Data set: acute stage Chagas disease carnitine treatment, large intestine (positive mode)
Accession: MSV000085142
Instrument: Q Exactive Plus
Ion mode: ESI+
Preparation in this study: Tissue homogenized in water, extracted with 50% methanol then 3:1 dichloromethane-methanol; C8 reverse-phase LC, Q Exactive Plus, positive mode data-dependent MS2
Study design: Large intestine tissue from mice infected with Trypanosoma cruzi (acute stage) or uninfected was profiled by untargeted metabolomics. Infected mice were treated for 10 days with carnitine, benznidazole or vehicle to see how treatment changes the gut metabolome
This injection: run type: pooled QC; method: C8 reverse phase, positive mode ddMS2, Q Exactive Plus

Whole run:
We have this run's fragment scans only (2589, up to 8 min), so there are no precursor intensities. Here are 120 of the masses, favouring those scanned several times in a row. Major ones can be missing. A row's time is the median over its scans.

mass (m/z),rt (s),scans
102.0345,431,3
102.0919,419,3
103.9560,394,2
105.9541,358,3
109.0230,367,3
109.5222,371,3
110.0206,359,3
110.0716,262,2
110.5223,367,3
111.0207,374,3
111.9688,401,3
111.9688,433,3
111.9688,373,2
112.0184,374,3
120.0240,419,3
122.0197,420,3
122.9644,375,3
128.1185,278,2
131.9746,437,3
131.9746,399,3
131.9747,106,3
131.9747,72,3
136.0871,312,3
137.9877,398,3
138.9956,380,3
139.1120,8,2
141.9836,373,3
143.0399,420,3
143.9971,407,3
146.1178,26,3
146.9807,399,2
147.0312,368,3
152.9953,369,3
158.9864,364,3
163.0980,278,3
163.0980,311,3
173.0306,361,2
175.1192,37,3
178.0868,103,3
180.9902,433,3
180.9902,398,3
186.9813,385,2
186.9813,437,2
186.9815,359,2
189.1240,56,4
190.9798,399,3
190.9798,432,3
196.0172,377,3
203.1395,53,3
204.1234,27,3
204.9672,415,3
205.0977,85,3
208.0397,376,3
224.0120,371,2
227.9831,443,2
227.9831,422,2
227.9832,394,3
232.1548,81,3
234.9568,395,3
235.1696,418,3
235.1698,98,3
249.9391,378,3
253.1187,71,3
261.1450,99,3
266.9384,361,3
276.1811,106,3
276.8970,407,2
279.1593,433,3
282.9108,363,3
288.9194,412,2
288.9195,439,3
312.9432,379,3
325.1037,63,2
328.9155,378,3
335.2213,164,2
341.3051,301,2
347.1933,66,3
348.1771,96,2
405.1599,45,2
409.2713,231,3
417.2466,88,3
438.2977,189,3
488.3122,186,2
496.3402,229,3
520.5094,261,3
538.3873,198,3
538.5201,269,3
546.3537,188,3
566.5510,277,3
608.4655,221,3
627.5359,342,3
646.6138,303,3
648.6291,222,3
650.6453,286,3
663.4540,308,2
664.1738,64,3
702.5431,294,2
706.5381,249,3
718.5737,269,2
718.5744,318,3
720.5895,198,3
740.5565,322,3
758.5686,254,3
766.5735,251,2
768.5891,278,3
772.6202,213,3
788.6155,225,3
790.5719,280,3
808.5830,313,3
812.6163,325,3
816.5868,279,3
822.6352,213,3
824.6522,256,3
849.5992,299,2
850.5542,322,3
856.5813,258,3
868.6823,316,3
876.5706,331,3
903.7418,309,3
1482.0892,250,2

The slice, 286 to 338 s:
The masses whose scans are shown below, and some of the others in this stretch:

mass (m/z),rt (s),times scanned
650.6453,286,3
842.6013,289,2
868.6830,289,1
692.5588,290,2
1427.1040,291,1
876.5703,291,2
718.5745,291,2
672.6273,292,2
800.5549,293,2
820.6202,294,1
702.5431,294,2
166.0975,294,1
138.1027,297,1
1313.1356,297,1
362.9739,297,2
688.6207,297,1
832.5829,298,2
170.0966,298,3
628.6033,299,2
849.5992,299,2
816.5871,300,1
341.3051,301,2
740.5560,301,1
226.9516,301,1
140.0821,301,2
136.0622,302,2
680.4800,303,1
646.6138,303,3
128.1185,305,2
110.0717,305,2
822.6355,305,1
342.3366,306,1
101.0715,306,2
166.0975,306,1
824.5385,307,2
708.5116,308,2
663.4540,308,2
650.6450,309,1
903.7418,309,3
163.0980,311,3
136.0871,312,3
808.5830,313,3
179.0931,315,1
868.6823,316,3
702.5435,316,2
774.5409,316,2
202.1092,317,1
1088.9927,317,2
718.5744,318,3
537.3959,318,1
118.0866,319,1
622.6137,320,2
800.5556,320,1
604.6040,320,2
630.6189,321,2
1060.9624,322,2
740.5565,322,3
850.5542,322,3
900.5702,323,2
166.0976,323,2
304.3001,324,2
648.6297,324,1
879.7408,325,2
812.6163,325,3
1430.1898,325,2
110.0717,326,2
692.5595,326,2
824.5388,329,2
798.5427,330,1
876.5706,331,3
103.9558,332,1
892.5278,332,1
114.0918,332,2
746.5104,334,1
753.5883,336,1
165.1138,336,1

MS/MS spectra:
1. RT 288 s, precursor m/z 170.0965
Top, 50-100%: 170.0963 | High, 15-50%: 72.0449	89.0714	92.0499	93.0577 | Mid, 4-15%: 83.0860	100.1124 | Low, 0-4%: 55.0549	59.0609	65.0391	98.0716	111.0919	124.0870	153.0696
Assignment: The ion is C12H12N+.

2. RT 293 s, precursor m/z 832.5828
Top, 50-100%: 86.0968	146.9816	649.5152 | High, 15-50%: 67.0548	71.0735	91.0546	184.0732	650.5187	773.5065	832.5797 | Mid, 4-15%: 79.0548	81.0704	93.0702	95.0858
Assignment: Best ion formula, uncertain: C46H84NNaO8P+. Likely class: Glycerophospholipids.
Assigned peaks:
- 67.0548 = C5H7+
- 79.0548 = C6H7+
- 81.0704 = C6H9+
- 86.0968 = C5H12N+
- 91.0546 = C7H7+
- 93.0702 = C7H9+
- 95.0858 = C7H11+
- 146.9816 = C2H5NaO4P+
- 832.5797 = precursor

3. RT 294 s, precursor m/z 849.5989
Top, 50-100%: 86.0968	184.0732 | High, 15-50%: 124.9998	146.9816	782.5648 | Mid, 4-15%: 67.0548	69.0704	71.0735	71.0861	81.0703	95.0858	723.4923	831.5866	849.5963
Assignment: Fragments with one fitting formula: 95.0858 C7H11+, 86.0968 C5H12N+, 81.0703 C6H9+, 71.0861 C5H11+, 69.0704 C5H9+, 67.0548 C5H7+.

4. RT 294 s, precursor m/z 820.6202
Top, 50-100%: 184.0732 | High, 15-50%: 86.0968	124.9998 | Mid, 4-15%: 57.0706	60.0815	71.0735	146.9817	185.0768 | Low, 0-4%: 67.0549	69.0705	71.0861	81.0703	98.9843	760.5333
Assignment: Likely the lipid PC O-40:6 (C48H86NO7P, [M+H]+).
Assigned peaks:
- 57.0706 = C4H9+
- 60.0815 = C3H10N+
- 86.0968 = C5H12N+
- 124.9998 = C2H6O4P+
- 184.0732 = C5H15NO4P+

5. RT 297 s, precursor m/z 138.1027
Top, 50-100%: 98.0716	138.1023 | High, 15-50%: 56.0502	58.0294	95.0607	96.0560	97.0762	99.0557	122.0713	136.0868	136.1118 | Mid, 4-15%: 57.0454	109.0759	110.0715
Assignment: The ion is C7H12N3+.
Assigned peaks:
- 56.0502 = C3H6N+ (loss of C4H6N2)
- 57.0454 = C2H5N2+ (loss of C5H7N)
- 95.0607 = C5H7N2+ (loss of C2H5N)
- 96.0560 = C4H6N3+ (loss of C3H6)
- 97.0762 = C5H9N2+ (loss of C2H3N)
- 98.0716 = C4H8N3+ (loss of C3H4)
- 109.0759 = C6H9N2+ (loss of CH3N)
- 110.0715 = C5H8N3+ (loss of C2H4)
- 122.0713 = C6H8N3+ (loss of CH4)
- 138.1023 = precursor

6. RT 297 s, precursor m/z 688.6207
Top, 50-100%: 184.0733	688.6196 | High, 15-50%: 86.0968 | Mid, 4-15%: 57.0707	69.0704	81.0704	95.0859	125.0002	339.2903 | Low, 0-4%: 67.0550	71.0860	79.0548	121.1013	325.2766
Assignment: Fragments with one fitting formula: 95.0859 C7H11+, 86.0968 C5H12N+, 81.0704 C6H9+, 79.0548 C6H7+, 69.0704 C5H9+, 67.0550 C5H7+, 57.0707 C4H9+.

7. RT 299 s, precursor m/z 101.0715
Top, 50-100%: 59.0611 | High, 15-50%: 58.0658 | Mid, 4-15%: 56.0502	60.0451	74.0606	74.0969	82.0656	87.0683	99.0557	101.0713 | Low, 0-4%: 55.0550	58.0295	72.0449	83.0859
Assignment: C4H9N2O+; most likely C4H8N2O as [M+H]+. No structure assigned.
Assigned peaks:
- 56.0502 = C3H6N+ (loss of CH3NO)
- 58.0658 = C3H8N+ (loss of HNCO)
- 59.0611 = C2H7N2+ (loss of C2H2O)
- 60.0451 = C2H6NO+ (loss of C2H3N)
- 74.0606 = C3H8NO+ (loss of HCN)
- 101.0713 = precursor

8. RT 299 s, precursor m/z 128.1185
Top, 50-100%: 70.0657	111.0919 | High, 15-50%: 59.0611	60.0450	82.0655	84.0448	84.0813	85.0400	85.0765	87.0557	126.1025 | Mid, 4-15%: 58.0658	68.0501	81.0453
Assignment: The ion is C6H14N3+.
Assigned peaks:
- 58.0658 = C3H8N+ (loss of C3H6N2)
- 59.0611 = C2H7N2+ (loss of C4H7N)
- 68.0501 = C4H6N+ (loss of C2H8N2)
- 70.0657 = C4H8N+ (loss of C2H6N2)
- 82.0655 = C5H8N+ (loss of CH6N2)
- 84.0813 = C5H10N+ (loss of CH4N2)
- 85.0765 = C4H9N2+ (loss of C2H5N)
- 111.0919 = C6H11N2+ (loss of NH3)

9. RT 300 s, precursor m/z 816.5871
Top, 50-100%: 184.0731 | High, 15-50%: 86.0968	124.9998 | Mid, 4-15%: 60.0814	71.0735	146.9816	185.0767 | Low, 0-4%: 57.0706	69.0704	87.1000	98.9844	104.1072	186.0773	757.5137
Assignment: Best ion formula, uncertain: C46H84NNaO7P+. Likely class: Glycerophospholipids.
Assigned peaks:
- 60.0814 = C3H10N+
- 86.0968 = C5H12N+
- 146.9816 = C2H5NaO4P+

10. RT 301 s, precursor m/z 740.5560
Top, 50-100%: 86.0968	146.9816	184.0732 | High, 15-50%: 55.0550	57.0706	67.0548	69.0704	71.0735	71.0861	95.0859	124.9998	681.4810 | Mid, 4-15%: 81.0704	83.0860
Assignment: Best ion formula, uncertain: C40H80NNaO7P+. Likely class: Glycerophospholipids.
Assigned peaks:
- 55.0550 = C4H7+
- 57.0706 = C4H9+
- 67.0548 = C5H7+
- 69.0704 = C5H9+
- 71.0861 = C5H11+
- 81.0704 = C6H9+
- 83.0860 = C6H11+
- 86.0968 = C5H12N+
- 95.0859 = C7H11+
- 146.9816 = C2H5NaO4P+

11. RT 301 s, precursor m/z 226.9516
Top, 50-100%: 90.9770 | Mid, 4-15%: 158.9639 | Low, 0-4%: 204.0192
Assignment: Reads as salt cluster ion.

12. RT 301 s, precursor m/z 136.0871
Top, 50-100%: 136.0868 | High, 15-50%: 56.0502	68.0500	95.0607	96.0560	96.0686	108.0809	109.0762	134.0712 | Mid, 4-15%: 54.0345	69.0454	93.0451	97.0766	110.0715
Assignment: The ion is C7H10N3+.
Assigned peaks:
- 54.0345 = C3H4N+ (loss of C4H6N2)
- 56.0502 = C3H6N+ (loss of C4H4N2)
- 68.0500 = C4H6N+ (loss of C3H4N2)
- 69.0454 = C3H5N2+ (loss of C4H5N)
- 93.0451 = C5H5N2+ (loss of C2H5N)
- 95.0607 = C5H7N2+ (loss of C2H3N)
- 96.0560 = C4H6N3+ (loss of C3H4)
- 97.0766 = C5H9N2+ (loss of C2HN)
- 109.0762 = C6H9N2+ (loss of HCN)
- 110.0715 = C5H8N3+ (loss of C2H2)
- 136.0868 = precursor

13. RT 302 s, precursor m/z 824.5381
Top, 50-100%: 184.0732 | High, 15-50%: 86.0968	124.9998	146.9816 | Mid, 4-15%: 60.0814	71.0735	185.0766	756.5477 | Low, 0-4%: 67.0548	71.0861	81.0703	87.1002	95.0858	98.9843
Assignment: Best ion formula, uncertain: C43H80NNaO10P+. Another ion of the same compound would help confirm this.
Assigned peaks:
- 60.0814 = C3H10N+
- 86.0968 = C5H12N+
- 146.9816 = C2H5NaO4P+

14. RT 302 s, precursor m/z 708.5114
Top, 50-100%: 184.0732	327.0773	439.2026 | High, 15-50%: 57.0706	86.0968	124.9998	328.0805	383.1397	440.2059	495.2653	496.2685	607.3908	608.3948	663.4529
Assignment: Precursor loses C2H7N to 663.4529. Fragments with one fitting formula: 86.0968 C5H12N+, 57.0706 C4H9+.

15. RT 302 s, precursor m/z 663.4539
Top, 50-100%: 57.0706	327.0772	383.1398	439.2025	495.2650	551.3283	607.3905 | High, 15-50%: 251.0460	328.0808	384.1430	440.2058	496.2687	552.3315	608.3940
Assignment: Precursor loses C4H8 to 607.3905. Fragments with one fitting formula: 57.0706 C4H9+.

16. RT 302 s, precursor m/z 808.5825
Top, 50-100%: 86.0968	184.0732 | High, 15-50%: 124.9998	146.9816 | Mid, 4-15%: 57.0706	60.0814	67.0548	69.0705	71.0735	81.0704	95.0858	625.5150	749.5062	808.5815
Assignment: Best ion formula, uncertain: C44H84NNaO8P+. Likely class: Glycerophospholipids.
Assigned peaks:
- 57.0706 = C4H9+
- 60.0814 = C3H10N+
- 67.0548 = C5H7+
- 69.0705 = C5H9+
- 81.0704 = C6H9+
- 86.0968 = C5H12N+
- 95.0858 = C7H11+
- 146.9816 = C2H5NaO4P+
- 808.5815 = precursor

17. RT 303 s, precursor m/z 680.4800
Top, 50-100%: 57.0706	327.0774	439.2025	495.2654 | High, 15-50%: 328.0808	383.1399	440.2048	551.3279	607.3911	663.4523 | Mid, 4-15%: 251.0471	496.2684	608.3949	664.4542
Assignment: Likely Tris(2,4-di-tert-butylphenyl)phosphate, CC(C)(C)c1ccc(OP(=O)(Oc2ccc(C(C)(C)C)cc2C(C)(C)C)Oc2ccc(C(C)(C)C)cc2C(C)(C)C)c(C(C)(C)C)c1 (C42H63O4P, [M+NH4]+). Likely class: Organic phosphoric acids and derivatives.
Ranked candidates for C42H63O4P [M+NH4]+:
- Tris(2,4-di-tert-butylphenyl)phosphate, CC(C)(C)c1ccc(OP(=O)(Oc2ccc(C(C)(C)C)cc2C(C)(C)C)Oc2ccc(C(C)(C)C)cc2C(C)(C)C)c(C(C)(C)C)c1 (72%)
- something else (28%)
Assigned peaks:
- 57.0706 = C4H9+ (*C(C)(C)C)
- 251.0471 = C12H12O4P+
- 327.0774 = C18H16O4P+
- 383.1399 = C22H24O4P+
- 439.2025 = C26H32O4P+
- 495.2654 = C30H40O4P+
- 551.3279 = C34H48O4P+
- 607.3911 = C38H56O4P+ (loss of C4H11N)
- 663.4523 = C42H64O4P+ (loss of NH3)

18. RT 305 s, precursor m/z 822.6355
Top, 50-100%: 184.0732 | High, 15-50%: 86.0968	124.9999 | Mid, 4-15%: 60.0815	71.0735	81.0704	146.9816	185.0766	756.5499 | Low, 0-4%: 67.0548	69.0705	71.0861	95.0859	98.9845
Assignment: Likely the lipid PC O-40:5 (C48H88NO7P, [M+H]+).
Assigned peaks:
- 60.0815 = C3H10N+
- 81.0704 = C6H9+
- 86.0968 = C5H12N+
- 124.9999 = C2H6O4P+
- 184.0732 = C5H15NO4P+

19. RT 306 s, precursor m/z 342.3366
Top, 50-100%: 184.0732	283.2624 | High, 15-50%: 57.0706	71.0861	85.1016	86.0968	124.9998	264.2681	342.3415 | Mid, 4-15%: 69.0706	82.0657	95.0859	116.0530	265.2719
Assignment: Fragments with one fitting formula: 95.0859 C7H11+, 86.0968 C5H12N+, 85.1016 C6H13+, 82.0657 C5H8N+, 71.0861 C5H11+, 69.0706 C5H9+, 57.0706 C4H9+.

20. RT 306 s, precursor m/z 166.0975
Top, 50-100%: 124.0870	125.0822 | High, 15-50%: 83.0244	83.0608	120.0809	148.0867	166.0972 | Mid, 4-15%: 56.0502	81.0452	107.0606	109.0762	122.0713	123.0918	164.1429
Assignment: C8H12N3O+; most likely C8H11N3O as [M+H]+. No structure assigned.
Ranked candidates for C8H11N3O [M+H]+:
- N-(2,5-dimethylpyrimidin-4-yl)acetamide, CC(=O)Nc1nc(C)ncc1C (in silico) (9%)
- CC(=O)Nc1cnc(C)nc1C (in silico) (4%)
- CC(=O)Nc1nc(C)cnc1C (in silico) (4%)
- something else (83%)
Assigned peaks:
- 56.0502 = C3H6N+
- 81.0452 = C4H5N2+ (loss of C4H7NO)
- 83.0244 = C3H3N2O+ (loss of C5H9N)
- 83.0608 = C4H7N2+ (loss of C4H5NO)
- 107.0606 = C6H7N2+ (loss of C2H5NO)
- 109.0762 = C6H9N2+ (loss of C2H3NO)
- 122.0713 = C6H8N3+ (loss of C2H4O)
- 123.0918 = C7H11N2+ (loss of HNCO)
- 124.0870 = C6H10N3+ (loss of C2H2O)
- 148.0867 = C8H10N3+ (loss of H2O)
- 166.0972 = precursor

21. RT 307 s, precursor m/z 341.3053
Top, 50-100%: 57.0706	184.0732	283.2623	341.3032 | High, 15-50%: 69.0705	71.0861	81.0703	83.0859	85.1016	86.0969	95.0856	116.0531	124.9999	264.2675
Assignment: Fragments with one fitting formula: 95.0856 C7H11+, 86.0969 C5H12N+, 85.1016 C6H13+, 83.0859 C6H11+, 81.0703 C6H9+, 71.0861 C5H11+, 69.0705 C5H9+, 57.0706 C4H9+.

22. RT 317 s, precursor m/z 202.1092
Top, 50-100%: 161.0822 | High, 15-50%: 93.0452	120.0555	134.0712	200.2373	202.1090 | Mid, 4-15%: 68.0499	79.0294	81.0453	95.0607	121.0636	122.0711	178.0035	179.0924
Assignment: The ion is C10H12N5+.
Assigned peaks:
- 68.0499 = C4H6N+
- 79.0294 = C4H3N2+
- 81.0453 = C4H5N2+
- 93.0452 = C5H5N2+
- 95.0607 = C5H7N2+
- 120.0555 = C6H6N3+ (loss of C4H6N2)
- 121.0636 = C6H7N3+•
- 122.0711 = C6H8N3+ (loss of C4H4N2)
- 134.0712 = C7H8N3+ (loss of C3H4N2)
- 161.0822 = C8H9N4+ (loss of C2H3N)
- 202.1090 = precursor

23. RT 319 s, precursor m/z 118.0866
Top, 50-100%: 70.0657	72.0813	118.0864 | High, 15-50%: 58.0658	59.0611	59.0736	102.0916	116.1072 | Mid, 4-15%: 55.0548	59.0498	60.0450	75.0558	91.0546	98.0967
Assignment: The ion is C5H12NO2+.
Assigned peaks:
- 55.0548 = C4H7+ (loss of CH5NO2)
- 58.0658 = C3H8N+ (loss of C2H4O2)
- 59.0498 = C3H7O+ (loss of C2H5NO)
- 60.0450 = C2H6NO+ (loss of C3H6O)
- 70.0657 = C4H8N+ (loss of CH4O2)
- 72.0813 = C4H10N+ (loss of CH2O2)
- 118.0864 = precursor

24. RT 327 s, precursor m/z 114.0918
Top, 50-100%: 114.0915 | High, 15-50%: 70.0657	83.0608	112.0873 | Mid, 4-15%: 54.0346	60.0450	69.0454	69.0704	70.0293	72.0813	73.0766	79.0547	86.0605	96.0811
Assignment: C6H12NO+; most likely C6H11NO as [M+H]+. No structure assigned.
Ranked candidates for C6H11NO [M+H]+:
- Caprolactam, OC1=NCCCCC1 (7%)
- 3-iminohexan-2-one, CCCC(=N)C(C)=O (4%)
- something else (89%)
Assigned peaks:
- 54.0346 = C3H4N+ (loss of C3H8O)
- 60.0450 = C2H6NO+ (loss of C4H6)
- 69.0704 = C5H9+ (loss of CH3NO)
- 70.0293 = C3H4NO+ (loss of C3H8)
- 70.0657 = C4H8N+ (loss of C2H4O)
- 72.0813 = C4H10N+ (loss of C2H2O)
- 79.0547 = C6H7+ (loss of H2O + NH3)
- 86.0605 = C4H8NO+ (loss of C2H4)
- 96.0811 = C6H10N+ (loss of H2O)
- 114.0915 = precursor

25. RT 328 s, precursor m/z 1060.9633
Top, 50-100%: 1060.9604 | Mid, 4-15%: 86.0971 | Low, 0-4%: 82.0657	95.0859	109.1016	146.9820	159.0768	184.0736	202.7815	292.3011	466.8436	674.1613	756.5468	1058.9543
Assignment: Fragments with one fitting formula: 159.0768 C6H11N2O3+, 109.1016 C8H13+, 95.0859 C7H11+, 86.0971 C5H12N+, 82.0657 C5H8N+.

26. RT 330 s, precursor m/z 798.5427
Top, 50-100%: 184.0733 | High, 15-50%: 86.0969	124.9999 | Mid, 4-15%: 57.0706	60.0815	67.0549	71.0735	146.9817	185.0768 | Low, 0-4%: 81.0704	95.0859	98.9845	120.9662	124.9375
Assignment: The ion is C45H78NNaO7P+. Likely class: Glycerophospholipids. Another ion of the same compound would help confirm this.
Assigned peaks:
- 57.0706 = C4H9+
- 60.0815 = C3H10N+
- 67.0549 = C5H7+
- 86.0969 = C5H12N+
- 146.9817 = C2H5NaO4P+

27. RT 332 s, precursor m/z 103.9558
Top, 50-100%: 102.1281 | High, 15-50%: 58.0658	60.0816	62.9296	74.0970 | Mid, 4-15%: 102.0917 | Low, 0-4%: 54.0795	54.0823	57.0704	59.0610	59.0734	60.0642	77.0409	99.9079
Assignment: No annotation.

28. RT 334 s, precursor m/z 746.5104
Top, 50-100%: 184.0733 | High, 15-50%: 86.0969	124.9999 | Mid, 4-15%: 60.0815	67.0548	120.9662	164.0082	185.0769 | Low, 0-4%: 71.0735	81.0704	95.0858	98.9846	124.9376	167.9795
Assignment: Best ion formula, uncertain: C41H74NNaO7P+. Likely class: Glycerophospholipids. Another ion of the same compound would help confirm this.
Assigned peaks:
- 60.0815 = C3H10N+
- 67.0548 = C5H7+
- 86.0969 = C5H12N+
- 164.0082 = C2H8NNaO4P+

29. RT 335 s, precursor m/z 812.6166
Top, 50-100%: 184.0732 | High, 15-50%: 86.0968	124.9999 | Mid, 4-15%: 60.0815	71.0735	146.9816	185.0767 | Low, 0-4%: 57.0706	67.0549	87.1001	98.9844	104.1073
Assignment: [M+H]+ of PC 38:3, C46H86NO8P.
Assigned peaks:
- 60.0815 = C3H10N+
- 86.0968 = C5H12N+
- 124.9999 = C2H6O4P+
- 184.0732 = C5H15NO4P+

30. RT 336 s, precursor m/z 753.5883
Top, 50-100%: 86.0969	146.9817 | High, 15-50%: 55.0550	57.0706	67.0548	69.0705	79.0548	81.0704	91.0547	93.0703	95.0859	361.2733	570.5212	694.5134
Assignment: The ion is C41H83N2NaO6P+. Likely class: Sphingolipids.
Assigned peaks:
- 55.0550 = C4H7+
- 57.0706 = C4H9+
- 67.0548 = C5H7+
- 69.0705 = C5H9+
- 79.0548 = C6H7+
- 81.0704 = C6H9+
- 86.0969 = C5H12N+
- 91.0547 = C7H7+
- 93.0703 = C7H9+
- 95.0859 = C7H11+
- 146.9817 = C2H5NaO4P+
- 570.5212 = C36H69NNaO2+
- 694.5134 = C38H74NNaO6P+ (loss of C3H9N)

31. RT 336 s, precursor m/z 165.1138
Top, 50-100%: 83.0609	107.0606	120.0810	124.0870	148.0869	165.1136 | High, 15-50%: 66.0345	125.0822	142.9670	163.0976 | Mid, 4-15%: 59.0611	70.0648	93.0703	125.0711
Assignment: The ion is C8H13N4+.
Assigned peaks:
- 59.0611 = C2H7N2+
- 66.0345 = C4H4N+ (loss of C4H9N3)
- 70.0648 = C4H8N+ (loss of C4H5N3)
- 83.0609 = C4H7N2+ (loss of C4H6N2)
- 107.0606 = C6H7N2+ (loss of C2H6N2)
- 124.0870 = C6H10N3+ (loss of C2H3N)
- 125.0822 = C5H9N4+ (loss of C3H4)
- 148.0869 = C8H10N3+ (loss of NH3)
- 165.1136 = precursor

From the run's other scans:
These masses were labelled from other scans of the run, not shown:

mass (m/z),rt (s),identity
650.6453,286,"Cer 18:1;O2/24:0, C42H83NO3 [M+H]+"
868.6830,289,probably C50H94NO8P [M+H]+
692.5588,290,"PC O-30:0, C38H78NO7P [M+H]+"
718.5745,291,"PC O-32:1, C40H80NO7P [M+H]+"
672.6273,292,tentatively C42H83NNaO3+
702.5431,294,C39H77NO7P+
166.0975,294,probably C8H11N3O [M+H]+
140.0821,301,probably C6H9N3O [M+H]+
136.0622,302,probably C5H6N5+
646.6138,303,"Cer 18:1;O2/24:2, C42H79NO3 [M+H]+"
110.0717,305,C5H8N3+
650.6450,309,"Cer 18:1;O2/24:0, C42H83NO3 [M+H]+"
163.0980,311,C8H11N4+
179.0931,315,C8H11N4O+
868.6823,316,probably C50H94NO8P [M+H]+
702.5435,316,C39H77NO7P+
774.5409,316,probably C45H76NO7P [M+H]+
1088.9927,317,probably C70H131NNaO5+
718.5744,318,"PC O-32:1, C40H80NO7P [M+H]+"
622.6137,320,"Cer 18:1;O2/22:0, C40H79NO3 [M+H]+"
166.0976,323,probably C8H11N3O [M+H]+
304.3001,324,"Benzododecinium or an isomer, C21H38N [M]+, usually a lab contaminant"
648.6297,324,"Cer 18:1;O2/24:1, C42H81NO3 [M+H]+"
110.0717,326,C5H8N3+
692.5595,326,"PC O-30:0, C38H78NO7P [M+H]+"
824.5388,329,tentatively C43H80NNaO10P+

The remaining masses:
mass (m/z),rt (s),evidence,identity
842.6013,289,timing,probably [M+Na]+ of the molecule that gives 820.6202 (likely PC O-40:6)
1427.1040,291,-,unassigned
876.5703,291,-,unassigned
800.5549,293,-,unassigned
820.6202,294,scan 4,"likely PC O-40:6, C48H86NO7P [M+H]+"
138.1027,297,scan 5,C7H12N3+
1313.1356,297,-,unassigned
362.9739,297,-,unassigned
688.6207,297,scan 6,unassigned
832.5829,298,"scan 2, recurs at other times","tentatively C46H84NNaO8P+ (perhaps background, or a peak's tail)"
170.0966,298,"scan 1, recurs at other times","probably C12H12N+ (perhaps background, or a peak's tail)"
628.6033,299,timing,probably [M+H-H2O]+ of the molecule that gives 646.6138 (Cer 18:1;O2/24:2)
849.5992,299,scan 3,unassigned
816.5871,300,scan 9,tentatively C46H84NNaO7P+
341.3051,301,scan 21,unassigned
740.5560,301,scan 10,tentatively C40H80NNaO7P+
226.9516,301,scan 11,probably a salt cluster ion
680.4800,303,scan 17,"likely Tris(2,4-di-tert-butylphenyl)phosphate, C42H63O4P [M+NH4]+, usually a lab contaminant"
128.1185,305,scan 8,C6H14N3+
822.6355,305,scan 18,"likely PC O-40:5, C48H88NO7P [M+H]+"
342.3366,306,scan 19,unassigned
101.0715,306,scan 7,probably C4H8N2O [M+H]+
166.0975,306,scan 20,probably C8H11N3O [M+H]+
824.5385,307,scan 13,tentatively C43H80NNaO10P+
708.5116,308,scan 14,unassigned
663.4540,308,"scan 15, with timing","probably [M+H]+ of the molecule that gives 680.4800 (likely Tris(2,4-di-tert-butylphenyl)phosphate), usually a lab contaminant"
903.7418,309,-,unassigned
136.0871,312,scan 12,C7H10N3+
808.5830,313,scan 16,tentatively C44H84NNaO8P+
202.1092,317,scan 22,C10H12N5+
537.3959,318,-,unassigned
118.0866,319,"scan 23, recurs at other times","C5H12NO2+ (perhaps background, or a peak's tail)"
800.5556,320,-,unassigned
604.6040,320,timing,probably [M+H-H2O]+ of the molecule that gives 622.6137 (Cer 18:1;O2/22:0)
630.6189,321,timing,probably [M+H-H2O]+ of the molecule that gives 648.6297 (Cer 18:1;O2/24:1)
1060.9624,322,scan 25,unassigned
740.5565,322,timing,probably [M+Na]+ of the molecule that gives 718.5744 (PC O-32:1)
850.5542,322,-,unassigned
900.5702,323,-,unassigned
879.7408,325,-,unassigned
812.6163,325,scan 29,"PC 38:3, C46H86NO8P [M+H]+"
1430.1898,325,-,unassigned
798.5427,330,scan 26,probably C45H78NNaO7P+
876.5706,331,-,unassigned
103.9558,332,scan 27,unassigned
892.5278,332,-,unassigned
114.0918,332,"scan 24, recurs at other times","probably C6H11NO [M+H]+ (perhaps background, or a peak's tail)"
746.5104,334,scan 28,tentatively C41H74NNaO7P+
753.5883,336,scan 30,C41H83N2NaO6P+
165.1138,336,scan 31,C8H13N4+

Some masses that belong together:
- At 294 s, 2 masses probably come from one molecule, likely PC O-40:6 (C48H86NO7P): 820.6202 [M+H]+ and 842.6013 [M+Na]+.
- At 303 s, 2 masses probably come from one molecule, likely Tris(2,4-di-tert-butylphenyl)phosphate (C42H63O4P), usually a lab contaminant: 680.4800 [M+NH4]+ and 663.4540 [M+H]+.
- At 303 s, 2 masses probably come from one molecule, Cer 18:1;O2/24:2 (C42H79NO3): 646.6138 [M+H]+ and 628.6033 [M+H-H2O]+.
- At 318 s, 2 masses probably come from one molecule, PC O-32:1 (C40H80NO7P): 718.5744 [M+H]+ and 740.5565 [M+Na]+.
- At 320 s, 2 masses probably come from one molecule, Cer 18:1;O2/22:0 (C40H79NO3): 622.6137 [M+H]+ and 604.6040 [M+H-H2O]+.
- At 324 s, 2 masses probably come from one molecule, Cer 18:1;O2/24:1 (C42H81NO3): 648.6297 [M+H]+ and 630.6189 [M+H-H2O]+.